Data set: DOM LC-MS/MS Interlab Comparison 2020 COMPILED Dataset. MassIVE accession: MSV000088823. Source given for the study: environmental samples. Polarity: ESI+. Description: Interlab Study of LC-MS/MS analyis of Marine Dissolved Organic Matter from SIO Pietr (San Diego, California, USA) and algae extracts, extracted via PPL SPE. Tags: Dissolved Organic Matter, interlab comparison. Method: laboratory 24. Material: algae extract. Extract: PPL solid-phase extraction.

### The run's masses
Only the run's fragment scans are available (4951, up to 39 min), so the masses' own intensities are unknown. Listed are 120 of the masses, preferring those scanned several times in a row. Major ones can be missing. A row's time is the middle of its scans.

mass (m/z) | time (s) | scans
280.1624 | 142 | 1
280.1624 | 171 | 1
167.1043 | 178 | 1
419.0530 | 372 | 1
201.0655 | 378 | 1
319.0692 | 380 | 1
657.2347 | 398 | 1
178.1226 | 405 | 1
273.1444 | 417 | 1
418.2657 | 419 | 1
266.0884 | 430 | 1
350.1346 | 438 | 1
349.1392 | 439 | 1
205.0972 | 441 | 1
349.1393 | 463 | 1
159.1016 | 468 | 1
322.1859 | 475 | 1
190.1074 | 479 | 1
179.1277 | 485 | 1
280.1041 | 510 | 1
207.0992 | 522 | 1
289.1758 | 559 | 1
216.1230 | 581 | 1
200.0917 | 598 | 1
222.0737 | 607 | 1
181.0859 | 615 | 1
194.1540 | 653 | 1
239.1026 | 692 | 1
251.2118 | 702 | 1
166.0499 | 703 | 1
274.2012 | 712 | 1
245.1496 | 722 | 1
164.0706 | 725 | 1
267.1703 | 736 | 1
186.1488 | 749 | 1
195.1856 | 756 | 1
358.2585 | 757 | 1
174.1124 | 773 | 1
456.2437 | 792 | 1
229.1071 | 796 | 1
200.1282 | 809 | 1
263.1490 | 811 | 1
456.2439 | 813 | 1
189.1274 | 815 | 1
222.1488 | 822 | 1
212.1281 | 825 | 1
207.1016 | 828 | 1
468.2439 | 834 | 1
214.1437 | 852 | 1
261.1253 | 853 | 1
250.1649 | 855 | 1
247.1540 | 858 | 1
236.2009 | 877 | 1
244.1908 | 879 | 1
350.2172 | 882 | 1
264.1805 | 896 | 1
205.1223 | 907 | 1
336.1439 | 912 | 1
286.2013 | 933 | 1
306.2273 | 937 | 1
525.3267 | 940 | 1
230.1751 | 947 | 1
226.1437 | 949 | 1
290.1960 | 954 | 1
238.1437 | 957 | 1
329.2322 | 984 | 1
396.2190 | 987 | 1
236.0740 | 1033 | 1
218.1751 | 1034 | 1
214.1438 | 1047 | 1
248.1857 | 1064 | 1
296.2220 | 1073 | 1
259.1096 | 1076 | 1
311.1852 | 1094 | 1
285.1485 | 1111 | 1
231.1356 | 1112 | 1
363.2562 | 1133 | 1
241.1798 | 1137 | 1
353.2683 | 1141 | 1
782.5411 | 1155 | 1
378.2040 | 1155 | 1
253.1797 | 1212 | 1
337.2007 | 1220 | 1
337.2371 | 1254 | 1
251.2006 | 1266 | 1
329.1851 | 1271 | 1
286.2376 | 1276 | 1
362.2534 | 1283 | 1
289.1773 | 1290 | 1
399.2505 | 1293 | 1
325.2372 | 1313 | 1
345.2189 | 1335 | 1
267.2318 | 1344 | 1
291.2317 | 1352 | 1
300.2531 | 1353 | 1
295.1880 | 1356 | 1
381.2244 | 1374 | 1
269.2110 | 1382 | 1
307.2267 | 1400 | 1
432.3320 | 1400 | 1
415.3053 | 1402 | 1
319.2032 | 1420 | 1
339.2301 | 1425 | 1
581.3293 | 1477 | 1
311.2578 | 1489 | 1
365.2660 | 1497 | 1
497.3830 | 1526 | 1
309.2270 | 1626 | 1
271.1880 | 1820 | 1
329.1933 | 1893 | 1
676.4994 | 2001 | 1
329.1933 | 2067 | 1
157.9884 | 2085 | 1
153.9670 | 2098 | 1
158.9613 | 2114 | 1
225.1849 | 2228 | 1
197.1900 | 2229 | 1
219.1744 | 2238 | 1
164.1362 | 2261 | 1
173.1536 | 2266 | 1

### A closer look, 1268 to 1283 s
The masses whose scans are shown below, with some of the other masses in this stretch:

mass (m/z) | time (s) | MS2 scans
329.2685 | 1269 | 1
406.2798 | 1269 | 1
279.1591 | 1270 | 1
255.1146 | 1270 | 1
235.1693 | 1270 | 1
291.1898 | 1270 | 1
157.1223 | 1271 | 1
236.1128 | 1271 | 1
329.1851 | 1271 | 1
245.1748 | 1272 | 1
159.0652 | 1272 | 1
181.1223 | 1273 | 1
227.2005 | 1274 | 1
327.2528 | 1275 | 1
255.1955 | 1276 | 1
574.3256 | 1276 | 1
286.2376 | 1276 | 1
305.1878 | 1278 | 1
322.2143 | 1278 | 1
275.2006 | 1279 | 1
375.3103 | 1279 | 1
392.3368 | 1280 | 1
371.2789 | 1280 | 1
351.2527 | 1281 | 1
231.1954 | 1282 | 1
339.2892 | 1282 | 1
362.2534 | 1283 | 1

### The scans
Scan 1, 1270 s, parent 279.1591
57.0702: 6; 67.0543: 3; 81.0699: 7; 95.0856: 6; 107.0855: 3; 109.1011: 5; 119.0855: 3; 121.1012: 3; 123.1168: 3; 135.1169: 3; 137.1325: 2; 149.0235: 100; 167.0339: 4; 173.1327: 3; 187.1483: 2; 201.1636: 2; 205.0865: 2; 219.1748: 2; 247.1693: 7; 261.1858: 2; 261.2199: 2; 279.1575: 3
Likely formula C16H22O4 ([M+H]+, ion C16H23O4+). Class: Benzene and substituted derivatives.
Assigned peaks: 57.0702 = C4H9+; 81.0699 = C6H9+; 95.0856 = C7H11+; 109.1011 = C8H13+; 149.0235 = C8H5O3+; 279.1575 = precursor

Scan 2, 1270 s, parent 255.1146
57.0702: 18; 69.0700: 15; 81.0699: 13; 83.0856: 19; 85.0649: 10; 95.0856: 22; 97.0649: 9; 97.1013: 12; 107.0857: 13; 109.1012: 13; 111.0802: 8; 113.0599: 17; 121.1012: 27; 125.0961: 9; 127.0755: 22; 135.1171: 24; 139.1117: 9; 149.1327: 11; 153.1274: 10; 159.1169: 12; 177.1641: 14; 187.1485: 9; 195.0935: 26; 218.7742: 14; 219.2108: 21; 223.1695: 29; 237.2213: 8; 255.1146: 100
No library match. No confident formula. Precursor loses C2H4O2 to 195.0935. By mass alone: 159.1169 C12H15+, 153.1274 C10H17O+, 149.1327 C11H17+, 139.1117 C9H15O+, 135.1171 C10H15+, 127.0755 C7H11O2+, 125.0961 C8H13O+, 113.0599 C6H9O2+, 111.0802 C7H11O+, 109.1012 C8H13+, 107.0857 C8H11+, 97.1013 C7H13+, 97.0649 C6H9O+, 95.0856 C7H11+, 85.0649 C5H9O+, 83.0856 C6H11+, 81.0699 C6H9+, 69.0700 C5H9+, 57.0702 C4H9+.

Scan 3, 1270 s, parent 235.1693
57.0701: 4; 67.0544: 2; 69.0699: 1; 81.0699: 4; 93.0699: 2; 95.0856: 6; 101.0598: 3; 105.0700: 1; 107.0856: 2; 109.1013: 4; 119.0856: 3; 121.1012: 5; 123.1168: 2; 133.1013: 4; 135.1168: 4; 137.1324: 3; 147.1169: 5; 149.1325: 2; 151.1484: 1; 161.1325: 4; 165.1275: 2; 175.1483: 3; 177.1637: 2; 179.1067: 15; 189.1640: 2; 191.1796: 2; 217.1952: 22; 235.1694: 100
Likely formula C15H22O2 ([M+H]+, ion C15H23O2+).
Possible structures for C15H22O2 [M+H]+ (probability): 0.22 3,5-Ditert-butyl-4-hydroxybenzaldehyde, CC(C)(C)c1cc(C=O)cc(C(C)(C)C)c1O; 0.13 3,5-Di-tert-butylsalicylaldehyde, CC(C)(C)c1cc(C=O)c(O)c(C(C)(C)C)c1; 0.04 3,5-Di-tert-butylbenzoic acid, CC(C)(C)c1cc(C(=O)O)cc(C(C)(C)C)c1; 0.61 not listed
Assigned peaks: 57.0701 = C4H9+; 67.0544 = C5H7+; 69.0699 = C5H9+; 81.0699 = C6H9+; 93.0699 = C7H9+; 95.0856 = C7H11+; 101.0598 = C5H9O2+; 105.0700 = C8H9+; 107.0856 = C8H11+; 109.1013 = C8H13+; 119.0856 = C9H11+; 123.1168 = C9H15+; 133.1013 = C10H13+; 135.1168 = C10H15+; 137.1324 = C10H17+; 147.1169 = C11H15+; 149.1325 = C11H17+; 151.1484 = C11H19+; 161.1325 = C12H17+; 165.1275 = C11H17O+; 175.1483 = C13H19+; 177.1637 = C13H21+; 179.1067 = C11H15O2+; 189.1640 = C14H21+; 191.1796 = C14H23+; 235.1694 = precursor

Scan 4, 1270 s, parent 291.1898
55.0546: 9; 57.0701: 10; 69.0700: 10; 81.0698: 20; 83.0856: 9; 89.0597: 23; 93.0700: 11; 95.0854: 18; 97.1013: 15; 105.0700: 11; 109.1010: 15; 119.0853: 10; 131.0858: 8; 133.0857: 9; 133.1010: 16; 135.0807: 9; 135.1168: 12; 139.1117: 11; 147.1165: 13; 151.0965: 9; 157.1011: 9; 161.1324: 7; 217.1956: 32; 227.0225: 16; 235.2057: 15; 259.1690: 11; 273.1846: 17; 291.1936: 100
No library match. No confident formula. By mass alone: 161.1324 C12H17+, 157.1011 C12H13+, 151.0965 C6H15O4+, 147.1165 C11H15+, 139.1117 C9H15O+, 135.1168 C10H15+, 133.1010 C10H13+, 133.0857 C6H13O3+, 131.0858 C10H11+, 119.0853 C9H11+, 109.1010 C8H13+, 105.0700 C8H9+, 97.1013 C7H13+, 95.0854 C7H11+, 93.0700 C7H9+, 89.0597 C4H9O2+, 83.0856 C6H11+, 81.0698 C6H9+, 69.0700 C5H9+, 57.0701 C4H9+, 55.0546 C4H7+. Possible markers: 133.0857 (polyethylene glycol unit), 89.0597 (polyethylene glycol unit).

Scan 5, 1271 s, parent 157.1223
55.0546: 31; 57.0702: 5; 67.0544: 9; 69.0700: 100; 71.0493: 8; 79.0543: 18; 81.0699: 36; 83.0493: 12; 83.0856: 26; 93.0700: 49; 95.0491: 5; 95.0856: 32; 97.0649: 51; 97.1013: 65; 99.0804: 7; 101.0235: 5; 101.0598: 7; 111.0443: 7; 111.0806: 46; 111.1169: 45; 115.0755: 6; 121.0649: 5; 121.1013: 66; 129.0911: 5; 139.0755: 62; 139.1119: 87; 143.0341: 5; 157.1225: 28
Likely formula C9H16O2 ([M+H]+, ion C9H17O2+). Class: Lactones.
Possible structures for C9H16O2 [M+H]+ (probability): 0.03 Hept-trans-2-en-1-yl acetate, CCCCC=CCOC(C)=O; 0.03 hex-2-en-1-yl propanoate, CCCC=CCOC(=O)CC; 0.03 Delta-nonalactone, CCCCC1CCCC(=O)O1; 0.03 Allyl hexanoate, C=CCOC(=O)CCCCC; 0.88 not listed
Assigned peaks: 55.0546 = C4H7+; 57.0702 = C4H9+; 67.0544 = C5H7+; 69.0700 = C5H9+; 71.0493 = C4H7O+; 79.0543 = C6H7+; 81.0699 = C6H9+; 83.0493 = C5H7O+; 83.0856 = C6H11+; 93.0700 = C7H9+; 95.0491 = C6H7O+; 95.0856 = C7H11+; 97.0649 = C6H9O+; 97.1013 = C7H13+; 99.0804 = C6H11O+; 101.0598 = C5H9O2+; 111.0806 = C7H11O+; 111.1169 = C8H15+; 115.0755 = C6H11O2+; 129.0911 = C7H13O2+; 139.1119 = C9H15O+; 157.1225 = precursor

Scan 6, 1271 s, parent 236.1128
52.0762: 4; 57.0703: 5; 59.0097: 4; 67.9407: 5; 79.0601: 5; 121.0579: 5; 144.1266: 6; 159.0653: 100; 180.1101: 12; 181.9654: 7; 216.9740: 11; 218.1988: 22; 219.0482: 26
[M+NH4]+ of C9H14O6, probably triacetin, CC(=O)OCC(COC(C)=O)OC(C)=O. A better scan would help confirm this.
Possible structures for C9H14O6 [M+NH4]+ (probability): 0.74 triacetin, CC(=O)OCC(COC(C)=O)OC(C)=O; 0.07 1,1-diacetyloxypropan-2-yl acetate, CC(=O)OC(C)C(OC(C)=O)OC(C)=O; 0.19 not listed
Assigned peaks: 57.0703 = C4H9+; 159.0653 = C7H11O4+

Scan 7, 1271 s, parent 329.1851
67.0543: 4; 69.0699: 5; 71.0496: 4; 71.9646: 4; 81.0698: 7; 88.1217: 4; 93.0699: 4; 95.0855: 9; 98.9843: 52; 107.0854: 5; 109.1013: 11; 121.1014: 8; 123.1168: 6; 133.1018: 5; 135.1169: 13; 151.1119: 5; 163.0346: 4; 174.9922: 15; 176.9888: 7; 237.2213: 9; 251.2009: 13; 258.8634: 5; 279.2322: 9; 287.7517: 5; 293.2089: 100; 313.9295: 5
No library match. No confident formula. Precursor loses HCl to 293.2089. By mass alone: 135.1169 C10H15+, 123.1168 C9H15+, 109.1013 C8H13+, 107.0854 C8H11+, 95.0855 C7H11+, 81.0698 C6H9+.

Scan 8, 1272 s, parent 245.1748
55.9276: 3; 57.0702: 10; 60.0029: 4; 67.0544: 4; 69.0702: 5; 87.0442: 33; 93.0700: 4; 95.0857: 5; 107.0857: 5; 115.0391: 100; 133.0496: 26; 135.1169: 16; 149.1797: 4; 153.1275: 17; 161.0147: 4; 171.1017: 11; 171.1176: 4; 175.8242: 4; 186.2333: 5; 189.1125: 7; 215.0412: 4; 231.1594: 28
Likely formula C13H24O4 ([M+H]+, ion C13H25O4+). Class: Fatty Acyls.
Possible structures for C13H24O4 [M+H]+ (probability): 0.11 dibutyl pentanedioate, CCCCOC(=O)CCCC(=O)OCCCC; 0.09 bis(2-methylpropyl) pentanedioate, CC(C)COC(=O)CCCC(=O)OCC(C)C; 0.06 dibutyl 2-methylbutanedioate, CCCCOC(=O)CC(C)C(=O)OCCCC; 0.74 not listed
Assigned peaks: 57.0702 = C4H9+; 69.0702 = C5H9+; 87.0442 = C4H7O2+; 93.0700 = C7H9+; 95.0857 = C7H11+; 107.0857 = C8H11+; 115.0391 = C5H7O3+; 133.0496 = C5H9O4+; 135.1169 = C10H15+; 153.1275 = C10H17O+; 171.1017 = C9H15O3+; 189.1125 = C9H17O4+; 231.1594 = C12H23O4+

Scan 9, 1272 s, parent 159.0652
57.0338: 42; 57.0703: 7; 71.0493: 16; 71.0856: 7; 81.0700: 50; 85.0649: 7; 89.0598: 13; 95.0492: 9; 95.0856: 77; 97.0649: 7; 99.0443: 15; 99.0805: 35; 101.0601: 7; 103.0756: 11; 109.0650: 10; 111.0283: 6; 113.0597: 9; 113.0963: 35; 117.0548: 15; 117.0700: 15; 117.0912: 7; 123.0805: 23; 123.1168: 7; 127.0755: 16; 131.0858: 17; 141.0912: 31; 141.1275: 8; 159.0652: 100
Likely formula C7H10O4 ([M+H]+, ion C7H11O4+).

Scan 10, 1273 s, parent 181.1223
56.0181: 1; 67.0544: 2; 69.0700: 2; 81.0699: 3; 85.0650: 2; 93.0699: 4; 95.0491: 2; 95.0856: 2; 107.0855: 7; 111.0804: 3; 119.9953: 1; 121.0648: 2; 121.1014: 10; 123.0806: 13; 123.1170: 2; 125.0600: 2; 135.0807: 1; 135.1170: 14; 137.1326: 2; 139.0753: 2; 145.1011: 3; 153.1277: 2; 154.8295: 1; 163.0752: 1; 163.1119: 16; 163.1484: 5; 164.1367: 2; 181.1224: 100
[M+H]+ of C11H16O2, probably Dihydroactinidiolide, CC1(C)CCCC2(C)OC(=O)C=C12. Class: Benzofurans.
Possible structures for C11H16O2 [M+H]+ (probability): 0.80 Dihydroactinidiolide, CC1(C)CCCC2(C)OC(=O)C=C12; 0.20 not listed
Assigned peaks: 67.0544 = C5H7+; 69.0700 = C5H9+; 81.0699 = C6H9+; 85.0650 = C5H9O+; 93.0699 = C7H9+; 95.0491 = C6H7O+; 95.0856 = C7H11+; 107.0855 = C8H11+; 111.0804 = C7H11O+; 121.0648 = C8H9O+; 123.0806 = C8H11O+; 123.1170 = C9H15+; 125.0600 = C7H9O2+; 135.0807 = C9H11O+; 135.1170 = C10H15+; 137.1326 = C10H17+; 139.0753 = C8H11O2+; 145.1011 = C11H13+; 153.1277 = C10H17O+; 163.1119 = C11H15O+; 181.1224 = precursor

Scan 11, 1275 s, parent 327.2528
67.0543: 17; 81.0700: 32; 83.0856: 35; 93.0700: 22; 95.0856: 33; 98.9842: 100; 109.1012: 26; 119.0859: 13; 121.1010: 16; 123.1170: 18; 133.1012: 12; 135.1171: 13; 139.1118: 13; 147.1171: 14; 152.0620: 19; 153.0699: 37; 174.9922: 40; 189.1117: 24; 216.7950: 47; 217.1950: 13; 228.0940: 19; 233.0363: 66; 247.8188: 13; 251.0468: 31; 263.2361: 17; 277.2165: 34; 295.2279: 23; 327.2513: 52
Best ion formula, uncertain: C19H35O4+.
Assigned peaks: 67.0543 = C5H7+; 81.0700 = C6H9+; 83.0856 = C6H11+; 93.0700 = C7H9+; 95.0856 = C7H11+; 109.1012 = C8H13+; 119.0859 = C9H11+; 123.1170 = C9H15+; 133.1012 = C10H13+; 135.1171 = C10H15+; 139.1118 = C9H15O+; 147.1171 = C11H15+; 189.1117 = C9H17O4+; 217.1950 = C16H25+; 277.2165 = C18H29O2+; 295.2279 = C18H31O3+; 327.2513 = precursor

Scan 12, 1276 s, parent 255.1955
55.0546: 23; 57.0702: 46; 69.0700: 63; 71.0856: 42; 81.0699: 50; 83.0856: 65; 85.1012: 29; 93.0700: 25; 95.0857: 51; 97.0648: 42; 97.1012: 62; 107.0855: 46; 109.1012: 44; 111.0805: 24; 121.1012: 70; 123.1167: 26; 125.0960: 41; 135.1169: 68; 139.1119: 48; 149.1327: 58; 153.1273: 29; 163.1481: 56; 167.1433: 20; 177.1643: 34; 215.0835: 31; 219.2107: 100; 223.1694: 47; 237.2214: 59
Ion formula C15H27O3+; adduct and structure open.
Assigned peaks: 55.0546 = C4H7+; 57.0702 = C4H9+; 69.0700 = C5H9+; 71.0856 = C5H11+; 81.0699 = C6H9+; 83.0856 = C6H11+; 85.1012 = C6H13+; 93.0700 = C7H9+; 95.0857 = C7H11+; 97.0648 = C6H9O+; 97.1012 = C7H13+; 107.0855 = C8H11+; 109.1012 = C8H13+; 111.0805 = C7H11O+; 123.1167 = C9H15+; 125.0960 = C8H13O+; 135.1169 = C10H15+; 139.1119 = C9H15O+; 149.1327 = C11H17+; 153.1273 = C10H17O+; 163.1481 = C12H19+; 167.1433 = C11H19O+; 177.1643 = C13H21+; 223.1694 = C14H23O2+

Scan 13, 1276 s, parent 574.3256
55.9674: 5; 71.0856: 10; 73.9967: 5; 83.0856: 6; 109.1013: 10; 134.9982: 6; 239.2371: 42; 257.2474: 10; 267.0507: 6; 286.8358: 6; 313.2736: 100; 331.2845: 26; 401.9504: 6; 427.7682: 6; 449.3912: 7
A weak lead: SQMG 16:0, C25H48O11S, [M+NH4]+.
Assigned peaks: 71.0856 = C5H11+; 83.0856 = C6H11+; 109.1013 = C8H13+; 239.2371 = C16H31O+; 257.2474 = C16H33O2+; 267.0507 = C12H11O7+; 313.2736 = C19H37O3+; 331.2845 = C19H39O4+

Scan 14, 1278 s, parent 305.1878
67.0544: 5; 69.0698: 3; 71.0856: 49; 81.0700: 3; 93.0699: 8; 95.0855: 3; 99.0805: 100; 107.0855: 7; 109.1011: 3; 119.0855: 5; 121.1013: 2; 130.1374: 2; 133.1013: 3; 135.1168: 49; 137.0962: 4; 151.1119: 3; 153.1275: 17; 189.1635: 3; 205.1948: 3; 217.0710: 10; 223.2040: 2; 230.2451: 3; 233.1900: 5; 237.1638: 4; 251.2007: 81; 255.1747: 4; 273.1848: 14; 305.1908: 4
Best ion formula, uncertain: C17H30KO2+. Another ion of the same compound would help confirm this.
Assigned peaks: 67.0544 = C5H7+; 71.0856 = C5H11+; 93.0699 = C7H9+; 99.0805 = C6H11O+; 107.0855 = C8H11+; 119.0855 = C9H11+; 135.1168 = C10H15+; 137.0962 = C9H13O+; 153.1275 = C10H17O+; 233.1900 = C16H25O+; 251.2007 = C16H27O2+; 305.1908 = precursor

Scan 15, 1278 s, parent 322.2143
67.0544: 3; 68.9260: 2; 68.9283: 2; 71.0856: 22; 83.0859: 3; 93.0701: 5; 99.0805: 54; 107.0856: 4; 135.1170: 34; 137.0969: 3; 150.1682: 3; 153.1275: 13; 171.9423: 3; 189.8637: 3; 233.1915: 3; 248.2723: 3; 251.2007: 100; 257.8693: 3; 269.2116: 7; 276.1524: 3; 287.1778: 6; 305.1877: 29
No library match. Formula candidates: C15H33NO4P+, score 0.78. Under C15H33NO4P+: peaks explained: 305.1877 C15H30O4P+, 287.1778 C15H28O3P+, 153.1275 C10H17O+, 135.1170 C10H15+, 107.0856 C8H11+, 99.0805 C6H11O+, 93.0701 C7H9+, 71.0856 C5H11+. Precursor loses NH3 to 305.1877.

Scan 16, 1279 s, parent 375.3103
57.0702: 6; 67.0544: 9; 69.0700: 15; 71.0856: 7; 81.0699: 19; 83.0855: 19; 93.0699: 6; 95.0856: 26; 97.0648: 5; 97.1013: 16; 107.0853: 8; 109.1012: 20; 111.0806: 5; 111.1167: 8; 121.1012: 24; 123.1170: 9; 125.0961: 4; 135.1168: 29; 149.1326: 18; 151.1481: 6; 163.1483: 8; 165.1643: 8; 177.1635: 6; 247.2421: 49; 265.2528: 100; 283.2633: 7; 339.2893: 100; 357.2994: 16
Probably MG 18:0;O, C21H42O5, as [M+H]+.
Assigned peaks: 57.0702 = C4H9+; 67.0544 = C5H7+; 69.0700 = C5H9+; 71.0856 = C5H11+; 81.0699 = C6H9+; 83.0855 = C6H11+; 93.0699 = C7H9+; 95.0856 = C7H11+; 97.0648 = C6H9O+; 97.1013 = C7H13+; 107.0853 = C8H11+; 109.1012 = C8H13+; 111.0806 = C7H11O+; 111.1167 = C8H15+; 123.1170 = C9H15+; 125.0961 = C8H13O+; 135.1168 = C10H15+; 149.1326 = C11H17+; 151.1481 = C11H19+; 163.1483 = C12H19+; 165.1643 = C12H21+; 177.1635 = C13H21+; 247.2421 = C18H31+; 265.2528 = C18H33O+; 283.2633 = C18H35O2+; 339.2893 = C21H39O3+; 357.2994 = C21H41O4+

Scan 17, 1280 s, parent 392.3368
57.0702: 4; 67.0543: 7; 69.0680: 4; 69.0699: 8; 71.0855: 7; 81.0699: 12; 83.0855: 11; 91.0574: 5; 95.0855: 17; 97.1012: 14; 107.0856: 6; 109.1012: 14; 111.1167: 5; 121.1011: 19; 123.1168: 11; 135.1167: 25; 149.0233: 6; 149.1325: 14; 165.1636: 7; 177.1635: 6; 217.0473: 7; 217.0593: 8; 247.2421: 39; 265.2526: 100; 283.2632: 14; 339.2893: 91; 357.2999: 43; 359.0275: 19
Elutes with scan 16, and the two masses fit one molecule, C21H42O5, as [M+H]+ there and [M+NH4]+ here. Probably MG 18:0;O, C21H42O5, as [M+NH4]+.
Assigned peaks: 57.0702 = C4H9+; 67.0543 = C5H7+; 69.0699 = C5H9+; 71.0855 = C5H11+; 81.0699 = C6H9+; 83.0855 = C6H11+; 95.0855 = C7H11+; 97.1012 = C7H13+; 107.0856 = C8H11+; 109.1012 = C8H13+; 111.1167 = C8H15+; 123.1168 = C9H15+; 135.1167 = C10H15+; 149.1325 = C11H17+; 165.1636 = C12H21+; 177.1635 = C13H21+; 247.2421 = C18H31+; 265.2526 = C18H33O+; 283.2632 = C18H35O2+; 339.2893 = C21H39O3+; 357.2999 = C21H41O4+

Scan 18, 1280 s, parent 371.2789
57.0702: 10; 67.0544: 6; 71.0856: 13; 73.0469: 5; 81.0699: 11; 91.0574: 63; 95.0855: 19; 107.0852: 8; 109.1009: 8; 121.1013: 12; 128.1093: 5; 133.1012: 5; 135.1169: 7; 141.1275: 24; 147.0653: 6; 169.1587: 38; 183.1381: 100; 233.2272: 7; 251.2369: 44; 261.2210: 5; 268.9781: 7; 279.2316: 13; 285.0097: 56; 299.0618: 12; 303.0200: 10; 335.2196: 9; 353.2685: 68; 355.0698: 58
Probably MG 18:2;O, C21H38O5, as [M+H]+.
Assigned peaks: 57.0702 = C4H9+; 67.0544 = C5H7+; 71.0856 = C5H11+; 81.0699 = C6H9+; 95.0855 = C7H11+; 107.0852 = C8H11+; 109.1009 = C8H13+; 133.1012 = C10H13+; 135.1169 = C10H15+; 141.1275 = C9H17O+; 147.0653 = C6H11O4+; 169.1587 = C11H21O+; 183.1381 = C11H19O2+; 233.2272 = C17H29+; 251.2369 = C17H31O+; 261.2210 = C18H29O+; 279.2316 = C18H31O2+; 353.2685 = C21H37O4+

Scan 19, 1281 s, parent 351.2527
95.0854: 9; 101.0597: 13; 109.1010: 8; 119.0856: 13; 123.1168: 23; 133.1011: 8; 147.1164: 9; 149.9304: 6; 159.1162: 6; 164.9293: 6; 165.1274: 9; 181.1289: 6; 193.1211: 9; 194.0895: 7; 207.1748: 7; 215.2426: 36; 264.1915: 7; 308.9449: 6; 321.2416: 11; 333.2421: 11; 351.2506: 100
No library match. No confident formula. Precursor loses H2O to 333.2421, CH2O to 321.2416. By mass alone: 165.1274 C11H17O+, 133.1011 C10H13+, 123.1168 C9H15+, 119.0856 C9H11+, 109.1010 C8H13+, 101.0597 C5H9O2+, 95.0854 C7H11+.

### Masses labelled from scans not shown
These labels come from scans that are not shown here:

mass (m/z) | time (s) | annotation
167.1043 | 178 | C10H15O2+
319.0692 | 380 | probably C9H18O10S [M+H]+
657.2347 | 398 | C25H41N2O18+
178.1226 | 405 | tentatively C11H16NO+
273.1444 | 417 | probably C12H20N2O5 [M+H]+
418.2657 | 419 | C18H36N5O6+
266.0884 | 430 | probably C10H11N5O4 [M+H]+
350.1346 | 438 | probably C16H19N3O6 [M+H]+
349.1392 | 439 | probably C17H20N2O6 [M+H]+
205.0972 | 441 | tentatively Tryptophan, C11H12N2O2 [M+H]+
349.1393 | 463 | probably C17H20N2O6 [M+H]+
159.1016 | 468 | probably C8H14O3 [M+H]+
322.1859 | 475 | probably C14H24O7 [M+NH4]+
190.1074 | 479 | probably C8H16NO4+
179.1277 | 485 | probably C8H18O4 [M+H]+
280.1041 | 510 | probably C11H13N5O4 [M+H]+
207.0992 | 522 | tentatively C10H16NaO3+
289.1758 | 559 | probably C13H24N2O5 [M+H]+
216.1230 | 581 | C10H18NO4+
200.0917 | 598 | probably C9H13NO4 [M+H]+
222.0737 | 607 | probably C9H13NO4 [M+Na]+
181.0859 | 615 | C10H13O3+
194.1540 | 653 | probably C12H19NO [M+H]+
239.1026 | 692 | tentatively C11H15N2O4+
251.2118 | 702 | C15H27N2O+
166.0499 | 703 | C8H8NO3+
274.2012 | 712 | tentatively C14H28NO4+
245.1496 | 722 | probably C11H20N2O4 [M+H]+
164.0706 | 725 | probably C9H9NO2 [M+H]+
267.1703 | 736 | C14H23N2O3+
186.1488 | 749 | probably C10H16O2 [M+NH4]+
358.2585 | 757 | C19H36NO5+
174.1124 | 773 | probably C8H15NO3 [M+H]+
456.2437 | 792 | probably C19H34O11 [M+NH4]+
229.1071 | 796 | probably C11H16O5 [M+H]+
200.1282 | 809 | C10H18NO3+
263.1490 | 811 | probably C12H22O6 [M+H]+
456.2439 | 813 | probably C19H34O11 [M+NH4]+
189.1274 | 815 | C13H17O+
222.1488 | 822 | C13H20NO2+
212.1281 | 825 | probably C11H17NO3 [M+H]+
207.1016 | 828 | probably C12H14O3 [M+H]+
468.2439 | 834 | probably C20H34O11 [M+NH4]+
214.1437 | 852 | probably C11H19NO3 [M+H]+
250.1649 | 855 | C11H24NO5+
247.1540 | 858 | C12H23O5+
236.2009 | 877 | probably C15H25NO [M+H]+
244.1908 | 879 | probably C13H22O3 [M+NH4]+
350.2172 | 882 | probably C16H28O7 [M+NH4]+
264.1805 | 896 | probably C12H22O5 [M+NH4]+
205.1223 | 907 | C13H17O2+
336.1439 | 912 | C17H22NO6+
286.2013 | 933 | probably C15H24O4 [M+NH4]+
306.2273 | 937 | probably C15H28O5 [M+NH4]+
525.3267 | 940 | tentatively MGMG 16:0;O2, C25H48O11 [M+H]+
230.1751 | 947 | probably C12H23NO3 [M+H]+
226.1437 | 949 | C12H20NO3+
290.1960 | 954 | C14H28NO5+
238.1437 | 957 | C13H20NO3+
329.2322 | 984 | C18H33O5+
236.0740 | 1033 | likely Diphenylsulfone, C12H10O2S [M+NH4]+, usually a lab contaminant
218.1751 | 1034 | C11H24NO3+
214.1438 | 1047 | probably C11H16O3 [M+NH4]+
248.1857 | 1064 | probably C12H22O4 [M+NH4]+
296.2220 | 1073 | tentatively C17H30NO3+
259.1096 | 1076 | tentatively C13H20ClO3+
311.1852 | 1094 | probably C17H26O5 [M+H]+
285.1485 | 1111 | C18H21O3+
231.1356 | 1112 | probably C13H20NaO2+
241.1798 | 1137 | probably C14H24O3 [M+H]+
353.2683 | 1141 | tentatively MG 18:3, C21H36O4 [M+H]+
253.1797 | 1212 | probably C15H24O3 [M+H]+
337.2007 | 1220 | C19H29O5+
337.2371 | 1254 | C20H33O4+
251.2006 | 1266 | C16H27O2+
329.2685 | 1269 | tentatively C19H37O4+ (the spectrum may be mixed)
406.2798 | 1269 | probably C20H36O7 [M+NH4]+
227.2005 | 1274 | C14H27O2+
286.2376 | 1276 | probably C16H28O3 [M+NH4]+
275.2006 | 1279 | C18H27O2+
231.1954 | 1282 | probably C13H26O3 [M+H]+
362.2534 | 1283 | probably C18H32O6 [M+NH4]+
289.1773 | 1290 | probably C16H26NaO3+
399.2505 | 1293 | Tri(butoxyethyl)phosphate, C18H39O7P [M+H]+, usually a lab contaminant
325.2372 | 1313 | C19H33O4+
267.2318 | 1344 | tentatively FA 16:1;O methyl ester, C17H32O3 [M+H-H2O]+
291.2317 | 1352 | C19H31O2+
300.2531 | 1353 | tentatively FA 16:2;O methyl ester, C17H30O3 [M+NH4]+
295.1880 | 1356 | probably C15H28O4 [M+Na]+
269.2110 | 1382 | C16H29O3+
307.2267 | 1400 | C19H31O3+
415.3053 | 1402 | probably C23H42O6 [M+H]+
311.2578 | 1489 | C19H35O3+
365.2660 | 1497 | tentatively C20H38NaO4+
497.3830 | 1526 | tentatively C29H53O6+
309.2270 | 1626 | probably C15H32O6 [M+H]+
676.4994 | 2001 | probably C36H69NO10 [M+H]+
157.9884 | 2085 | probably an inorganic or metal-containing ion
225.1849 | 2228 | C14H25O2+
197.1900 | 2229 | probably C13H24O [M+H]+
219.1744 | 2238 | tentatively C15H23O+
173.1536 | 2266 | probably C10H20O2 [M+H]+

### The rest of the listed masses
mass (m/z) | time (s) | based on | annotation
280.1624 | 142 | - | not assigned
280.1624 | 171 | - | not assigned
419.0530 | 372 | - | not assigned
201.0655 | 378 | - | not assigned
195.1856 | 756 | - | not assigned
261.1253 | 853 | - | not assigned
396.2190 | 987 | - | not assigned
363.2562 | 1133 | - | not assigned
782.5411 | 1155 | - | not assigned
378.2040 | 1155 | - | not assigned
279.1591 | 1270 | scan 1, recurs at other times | probably C16H22O4 [M+H]+ (perhaps background, or a peak's tail)
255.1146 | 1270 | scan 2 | not assigned
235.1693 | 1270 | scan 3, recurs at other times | probably C15H22O2 [M+H]+ (perhaps background, or a peak's tail)
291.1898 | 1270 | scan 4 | not assigned
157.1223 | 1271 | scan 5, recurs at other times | probably C9H16O2 [M+H]+ (perhaps background, or a peak's tail)
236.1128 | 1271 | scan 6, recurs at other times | likely triacetin, C9H14O6 [M+NH4]+ (perhaps background, or a peak's tail)
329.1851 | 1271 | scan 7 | not assigned
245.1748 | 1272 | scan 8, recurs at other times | probably C13H24O4 [M+H]+ (perhaps background, or a peak's tail)
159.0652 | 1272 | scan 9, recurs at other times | probably C7H10O4 [M+H]+ (perhaps background, or a peak's tail)
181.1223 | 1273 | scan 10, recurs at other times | likely Dihydroactinidiolide, C11H16O2 [M+H]+ (perhaps background, or a peak's tail)
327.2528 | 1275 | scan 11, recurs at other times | tentatively C19H35O4+ (perhaps background, or a peak's tail)
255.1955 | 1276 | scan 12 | C15H27O3+
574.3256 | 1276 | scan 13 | tentatively SQMG 16:0, C25H48O11S [M+NH4]+
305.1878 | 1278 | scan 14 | tentatively C17H30KO2+
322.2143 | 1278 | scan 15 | not assigned
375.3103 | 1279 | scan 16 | likely MG 18:0;O, C21H42O5 [M+H]+
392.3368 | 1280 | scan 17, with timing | probably [M+NH4]+ of the molecule that gives 375.3103 (likely MG 18:0;O)
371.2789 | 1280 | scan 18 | likely MG 18:2;O, C21H38O5 [M+H]+
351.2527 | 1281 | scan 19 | not assigned
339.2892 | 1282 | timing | probably [M+H-2H2O]+ of the molecule that gives 375.3103 (likely MG 18:0;O)
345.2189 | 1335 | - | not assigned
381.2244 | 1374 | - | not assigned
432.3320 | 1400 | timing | probably [M+NH4]+ of the molecule that gives 415.3053 (C23H42O6)
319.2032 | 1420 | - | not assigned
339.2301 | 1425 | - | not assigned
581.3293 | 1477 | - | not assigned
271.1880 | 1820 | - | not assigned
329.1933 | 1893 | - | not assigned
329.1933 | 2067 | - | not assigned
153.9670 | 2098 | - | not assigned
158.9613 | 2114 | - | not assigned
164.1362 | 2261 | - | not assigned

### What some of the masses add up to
- At 1279 s, 3 masses probably come from one molecule, likely MG 18:0;O (C21H42O5): 375.3103 [M+H]+, 392.3368 [M+NH4]+ and 339.2892 [M+H-2H2O]+.
- At 1402 s, 2 masses probably come from one molecule, C23H42O6: 415.3053 [M+H]+ and 432.3320 [M+NH4]+.